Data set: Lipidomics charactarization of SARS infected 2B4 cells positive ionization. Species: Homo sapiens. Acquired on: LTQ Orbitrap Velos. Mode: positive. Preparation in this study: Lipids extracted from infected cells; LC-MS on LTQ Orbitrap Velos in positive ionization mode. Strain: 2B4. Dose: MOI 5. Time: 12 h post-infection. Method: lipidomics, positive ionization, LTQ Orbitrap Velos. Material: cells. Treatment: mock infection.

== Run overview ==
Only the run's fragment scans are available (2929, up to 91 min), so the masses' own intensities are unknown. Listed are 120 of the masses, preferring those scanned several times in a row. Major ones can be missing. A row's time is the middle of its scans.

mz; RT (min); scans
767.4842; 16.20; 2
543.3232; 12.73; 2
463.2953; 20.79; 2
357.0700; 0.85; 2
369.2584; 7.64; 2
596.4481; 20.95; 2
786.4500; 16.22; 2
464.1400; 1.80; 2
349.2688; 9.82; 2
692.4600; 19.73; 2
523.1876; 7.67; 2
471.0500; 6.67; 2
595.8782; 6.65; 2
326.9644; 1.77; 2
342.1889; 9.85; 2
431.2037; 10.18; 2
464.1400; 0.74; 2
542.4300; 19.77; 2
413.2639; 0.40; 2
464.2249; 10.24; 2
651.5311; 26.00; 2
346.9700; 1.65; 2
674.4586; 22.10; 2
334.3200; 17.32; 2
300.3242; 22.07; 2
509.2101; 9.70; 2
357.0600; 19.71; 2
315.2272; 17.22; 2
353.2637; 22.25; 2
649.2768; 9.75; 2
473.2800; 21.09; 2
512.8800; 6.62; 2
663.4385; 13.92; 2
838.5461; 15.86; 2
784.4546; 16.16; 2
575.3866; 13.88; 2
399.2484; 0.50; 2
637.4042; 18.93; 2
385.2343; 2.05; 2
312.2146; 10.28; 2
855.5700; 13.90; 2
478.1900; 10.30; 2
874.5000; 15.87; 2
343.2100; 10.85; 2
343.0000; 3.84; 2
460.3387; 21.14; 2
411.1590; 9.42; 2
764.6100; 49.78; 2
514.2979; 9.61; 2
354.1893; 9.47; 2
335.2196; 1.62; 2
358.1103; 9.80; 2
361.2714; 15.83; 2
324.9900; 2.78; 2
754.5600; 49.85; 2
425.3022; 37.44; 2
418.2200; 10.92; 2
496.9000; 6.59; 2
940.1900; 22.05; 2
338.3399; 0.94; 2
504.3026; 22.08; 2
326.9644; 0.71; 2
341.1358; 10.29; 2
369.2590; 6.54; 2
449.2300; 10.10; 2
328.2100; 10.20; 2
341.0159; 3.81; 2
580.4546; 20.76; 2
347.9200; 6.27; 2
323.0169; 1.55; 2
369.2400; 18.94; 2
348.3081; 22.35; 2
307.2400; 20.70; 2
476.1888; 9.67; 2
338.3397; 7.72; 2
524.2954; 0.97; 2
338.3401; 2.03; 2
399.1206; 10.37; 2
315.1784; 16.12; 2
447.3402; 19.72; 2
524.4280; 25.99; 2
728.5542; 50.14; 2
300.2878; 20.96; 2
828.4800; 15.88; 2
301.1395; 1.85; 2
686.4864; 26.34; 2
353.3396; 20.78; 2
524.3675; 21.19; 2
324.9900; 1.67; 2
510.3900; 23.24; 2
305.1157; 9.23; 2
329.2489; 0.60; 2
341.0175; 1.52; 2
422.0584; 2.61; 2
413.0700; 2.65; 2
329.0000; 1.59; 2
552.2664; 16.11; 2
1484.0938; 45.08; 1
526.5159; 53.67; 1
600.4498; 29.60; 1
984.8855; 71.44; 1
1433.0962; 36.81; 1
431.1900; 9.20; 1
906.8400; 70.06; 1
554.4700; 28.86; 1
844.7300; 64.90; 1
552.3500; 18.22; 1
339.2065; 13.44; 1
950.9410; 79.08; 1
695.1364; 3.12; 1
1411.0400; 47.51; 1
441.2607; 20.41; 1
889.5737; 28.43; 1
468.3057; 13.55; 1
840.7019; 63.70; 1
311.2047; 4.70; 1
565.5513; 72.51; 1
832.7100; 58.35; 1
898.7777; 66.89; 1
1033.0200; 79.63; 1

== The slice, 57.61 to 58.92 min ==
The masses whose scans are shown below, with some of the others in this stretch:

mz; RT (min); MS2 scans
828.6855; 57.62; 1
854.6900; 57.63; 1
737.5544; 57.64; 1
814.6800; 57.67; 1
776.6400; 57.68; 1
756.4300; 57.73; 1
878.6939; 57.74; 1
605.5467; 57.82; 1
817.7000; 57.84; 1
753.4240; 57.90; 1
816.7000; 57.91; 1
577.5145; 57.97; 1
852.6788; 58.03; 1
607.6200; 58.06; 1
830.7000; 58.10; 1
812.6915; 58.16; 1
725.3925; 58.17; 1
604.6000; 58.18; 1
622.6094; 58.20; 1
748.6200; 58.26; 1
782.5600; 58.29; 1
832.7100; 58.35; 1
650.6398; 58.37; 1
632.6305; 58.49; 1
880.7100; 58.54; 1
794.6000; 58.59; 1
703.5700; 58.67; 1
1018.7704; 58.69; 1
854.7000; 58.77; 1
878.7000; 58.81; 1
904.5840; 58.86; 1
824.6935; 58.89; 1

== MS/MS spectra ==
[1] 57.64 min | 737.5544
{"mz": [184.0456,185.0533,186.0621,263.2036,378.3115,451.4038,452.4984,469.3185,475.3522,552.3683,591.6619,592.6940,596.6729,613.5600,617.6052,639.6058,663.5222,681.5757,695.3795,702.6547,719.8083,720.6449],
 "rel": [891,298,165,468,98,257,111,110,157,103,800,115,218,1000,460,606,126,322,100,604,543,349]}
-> Ion formula probably C42H78N2O6P+. A better scan would help confirm this. Some main peaks are unassigned, so the spectrum may be mixed.

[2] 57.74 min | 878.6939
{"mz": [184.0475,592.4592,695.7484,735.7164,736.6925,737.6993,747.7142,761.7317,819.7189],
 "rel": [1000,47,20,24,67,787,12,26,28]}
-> Ion formula probably C52H97NO7P+. A better scan would help confirm this.

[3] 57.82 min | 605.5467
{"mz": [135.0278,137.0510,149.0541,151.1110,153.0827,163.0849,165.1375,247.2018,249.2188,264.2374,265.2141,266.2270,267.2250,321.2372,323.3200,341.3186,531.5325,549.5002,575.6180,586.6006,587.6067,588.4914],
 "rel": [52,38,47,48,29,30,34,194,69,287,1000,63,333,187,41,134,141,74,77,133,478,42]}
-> Composition C39H73O4+; not identified further. A better scan would help confirm this.

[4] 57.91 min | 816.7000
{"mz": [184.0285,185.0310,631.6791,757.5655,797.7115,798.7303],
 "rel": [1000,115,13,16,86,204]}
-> Ion formula probably C47H96N2O6P+. The selected precursor is its M+1 isotope peak.

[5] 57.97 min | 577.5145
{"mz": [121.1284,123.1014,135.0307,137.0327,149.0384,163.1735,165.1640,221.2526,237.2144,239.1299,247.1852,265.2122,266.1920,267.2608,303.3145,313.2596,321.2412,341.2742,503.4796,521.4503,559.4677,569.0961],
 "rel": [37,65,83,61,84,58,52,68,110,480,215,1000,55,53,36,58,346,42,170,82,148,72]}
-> Ion formula probably C37H69O4+. A better scan would help confirm this.
Peak formulas, by exact mass:
- 165.1640: C12H21+
- 265.2122: C17H29O2+
- 321.2412: C20H33O3+
- 503.4796: C34H63O2+ (loss of C3H6O2)
- 521.4503: C33H61O4+ (loss of C4H8)

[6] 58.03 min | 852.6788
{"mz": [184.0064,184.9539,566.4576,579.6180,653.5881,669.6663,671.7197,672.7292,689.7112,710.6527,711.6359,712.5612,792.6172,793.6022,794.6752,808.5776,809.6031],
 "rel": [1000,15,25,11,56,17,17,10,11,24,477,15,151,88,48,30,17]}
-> A weak lead: HexCer 42:0;O3, C48H95NO9, [M+Na]+. Another ion of the same compound would help confirm this.
Peak formulas, by exact mass:
- 184.0064: C3H6NO8+

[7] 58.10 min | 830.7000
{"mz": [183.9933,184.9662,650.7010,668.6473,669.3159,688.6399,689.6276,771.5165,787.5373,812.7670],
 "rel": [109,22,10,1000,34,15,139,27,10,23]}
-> Appears at about the same time as scan 6, and the two masses fit one molecule, C48H95NO9, as [M+Na]+ there and [M+H]+ here. The ion is then C48H96NO9+.
Peak formulas, by exact mass:
- 668.6473: C42H86NO4+
- 689.6276: C41H85O7+

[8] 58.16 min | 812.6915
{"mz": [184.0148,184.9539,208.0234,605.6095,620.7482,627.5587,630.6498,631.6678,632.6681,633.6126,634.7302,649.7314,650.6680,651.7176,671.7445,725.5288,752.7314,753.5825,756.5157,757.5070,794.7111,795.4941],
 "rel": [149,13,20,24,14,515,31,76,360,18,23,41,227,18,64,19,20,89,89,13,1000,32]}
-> Composition C48H94NO8+; not identified further. A better scan would help confirm this.

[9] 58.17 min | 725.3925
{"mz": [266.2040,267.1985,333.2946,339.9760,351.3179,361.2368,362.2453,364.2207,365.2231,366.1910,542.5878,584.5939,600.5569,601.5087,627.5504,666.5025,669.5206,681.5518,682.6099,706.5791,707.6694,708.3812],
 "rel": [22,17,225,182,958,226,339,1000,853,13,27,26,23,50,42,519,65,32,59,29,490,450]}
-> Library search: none. No formula scored well.

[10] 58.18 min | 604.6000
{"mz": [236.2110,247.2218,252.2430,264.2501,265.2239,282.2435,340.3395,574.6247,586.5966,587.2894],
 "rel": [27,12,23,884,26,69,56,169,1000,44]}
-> Ion formula probably C40H78NO2+. A better scan would help confirm this. Some main peaks are unassigned, so the spectrum may be mixed.

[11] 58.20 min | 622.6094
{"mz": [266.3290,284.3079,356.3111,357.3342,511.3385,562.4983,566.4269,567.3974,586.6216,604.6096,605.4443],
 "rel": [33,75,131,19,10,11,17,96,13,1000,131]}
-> Ion formula probably C40H80NO3+.

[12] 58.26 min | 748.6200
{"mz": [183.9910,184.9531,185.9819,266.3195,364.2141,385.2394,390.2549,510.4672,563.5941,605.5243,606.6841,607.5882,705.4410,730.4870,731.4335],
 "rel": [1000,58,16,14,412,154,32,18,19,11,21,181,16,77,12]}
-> Ion formula probably C42H87NO7P+. A better scan would help confirm this.

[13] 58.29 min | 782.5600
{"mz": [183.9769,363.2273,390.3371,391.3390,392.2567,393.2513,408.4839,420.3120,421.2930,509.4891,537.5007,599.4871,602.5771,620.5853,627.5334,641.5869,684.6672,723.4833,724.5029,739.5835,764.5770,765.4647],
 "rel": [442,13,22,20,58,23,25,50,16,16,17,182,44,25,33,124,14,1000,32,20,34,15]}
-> Ion formula probably C42H82NNaO8P+. A better scan would help confirm this.
Peak formulas, by exact mass:
- 420.3120: C25H42NO4+
- 641.5869: C41H78NaO3+
- 723.4833: C39H73NaO8P+ (loss of C3H9N)

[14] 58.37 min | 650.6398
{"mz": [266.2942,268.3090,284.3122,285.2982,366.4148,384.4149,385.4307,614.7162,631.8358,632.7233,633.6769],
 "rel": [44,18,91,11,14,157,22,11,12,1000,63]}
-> Ion formula probably C42H84NO3+. A better scan would help confirm this.

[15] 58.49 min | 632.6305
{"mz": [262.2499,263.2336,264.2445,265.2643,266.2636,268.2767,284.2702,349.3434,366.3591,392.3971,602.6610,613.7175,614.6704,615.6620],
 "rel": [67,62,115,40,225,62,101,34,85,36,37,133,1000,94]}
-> Ion formula probably C42H82NO2+. A better scan would help confirm this.

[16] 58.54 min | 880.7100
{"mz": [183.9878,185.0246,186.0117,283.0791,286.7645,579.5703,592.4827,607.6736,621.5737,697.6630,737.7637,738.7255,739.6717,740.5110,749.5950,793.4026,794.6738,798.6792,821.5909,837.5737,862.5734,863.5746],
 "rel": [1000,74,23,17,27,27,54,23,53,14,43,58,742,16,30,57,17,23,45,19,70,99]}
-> Ion formula probably C52H99NO7P+. A better scan would help confirm this.

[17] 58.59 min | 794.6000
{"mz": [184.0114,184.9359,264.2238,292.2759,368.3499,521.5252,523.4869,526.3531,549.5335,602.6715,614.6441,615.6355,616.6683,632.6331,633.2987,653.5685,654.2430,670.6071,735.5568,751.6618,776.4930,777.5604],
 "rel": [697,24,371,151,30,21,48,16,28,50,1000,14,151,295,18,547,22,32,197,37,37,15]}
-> Composition C46H85NO7P+; not identified further. A better scan would help confirm this.

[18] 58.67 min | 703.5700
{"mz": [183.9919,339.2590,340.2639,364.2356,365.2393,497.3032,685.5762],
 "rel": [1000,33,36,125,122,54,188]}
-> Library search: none. Formula candidates: C39H80N2O6P+, score 0.17.

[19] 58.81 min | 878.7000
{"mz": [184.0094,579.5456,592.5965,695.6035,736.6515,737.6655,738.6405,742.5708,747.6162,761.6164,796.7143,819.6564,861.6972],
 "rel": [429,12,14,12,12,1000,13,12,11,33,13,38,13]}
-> Ion formula probably C52H97NO7P+. A better scan would help confirm this.

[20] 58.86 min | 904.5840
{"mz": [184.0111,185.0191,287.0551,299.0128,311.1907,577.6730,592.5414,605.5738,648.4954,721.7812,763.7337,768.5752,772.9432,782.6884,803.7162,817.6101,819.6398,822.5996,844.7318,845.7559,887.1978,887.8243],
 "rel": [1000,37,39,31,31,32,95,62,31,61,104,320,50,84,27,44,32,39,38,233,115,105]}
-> Ion formula probably C47H87NO13P+. A better scan would help confirm this.

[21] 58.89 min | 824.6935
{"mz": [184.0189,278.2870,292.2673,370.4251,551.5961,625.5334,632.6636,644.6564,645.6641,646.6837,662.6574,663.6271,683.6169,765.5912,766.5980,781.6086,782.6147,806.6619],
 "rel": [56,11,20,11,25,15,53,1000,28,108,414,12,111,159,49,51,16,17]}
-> Ion formula probably C49H94NO8+. A better scan would help confirm this.

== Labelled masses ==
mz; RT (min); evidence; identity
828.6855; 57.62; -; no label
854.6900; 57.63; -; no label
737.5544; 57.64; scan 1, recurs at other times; tentatively C42H78N2O6P+ (the spectrum may be mixed) (perhaps background, or a peak's tail)
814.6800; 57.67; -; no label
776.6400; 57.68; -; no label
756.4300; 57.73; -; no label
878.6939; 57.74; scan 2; tentatively C52H97NO7P+
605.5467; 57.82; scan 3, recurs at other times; probably C39H73O4+ (perhaps background, or a peak's tail)
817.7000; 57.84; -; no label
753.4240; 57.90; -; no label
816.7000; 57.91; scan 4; perhaps an isotope peak of C47H96N2O6P+
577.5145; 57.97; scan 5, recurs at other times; tentatively C37H69O4+ (perhaps background, or a peak's tail)
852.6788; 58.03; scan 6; tentatively HexCer 42:0;O3, C48H95NO9 [M+Na]+
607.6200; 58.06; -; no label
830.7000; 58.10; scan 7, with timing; probably [M+H]+ of the molecule that gives 852.6788 (tentatively HexCer 42:0;O3)
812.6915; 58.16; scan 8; probably C48H94NO8+
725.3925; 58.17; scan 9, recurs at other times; no label (perhaps background, or a peak's tail)
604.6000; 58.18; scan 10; tentatively C40H78NO2+ (the spectrum may be mixed)
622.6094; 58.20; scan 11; tentatively C40H80NO3+
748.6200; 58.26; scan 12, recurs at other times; tentatively C42H87NO7P+ (perhaps background, or a peak's tail)
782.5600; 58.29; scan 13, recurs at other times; tentatively C42H82NNaO8P+ (perhaps background, or a peak's tail)
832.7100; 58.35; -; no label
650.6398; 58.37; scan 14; tentatively C42H84NO3+
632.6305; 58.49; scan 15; tentatively C42H82NO2+
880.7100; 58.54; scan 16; tentatively C52H99NO7P+
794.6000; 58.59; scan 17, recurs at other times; probably C46H85NO7P+ (perhaps background, or a peak's tail)
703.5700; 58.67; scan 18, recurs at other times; no label (perhaps background, or a peak's tail)
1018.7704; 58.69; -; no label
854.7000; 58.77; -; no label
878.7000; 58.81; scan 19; tentatively C52H97NO7P+
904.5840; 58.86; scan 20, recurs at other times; tentatively C47H87NO13P+ (perhaps background, or a peak's tail)
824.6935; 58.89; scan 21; tentatively C49H94NO8+

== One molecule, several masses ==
- At 58.03 min, 2 masses probably come from one molecule, tentatively HexCer 42:0;O3 (C48H95NO9): 852.6788 [M+Na]+ and 830.7000 [M+H]+.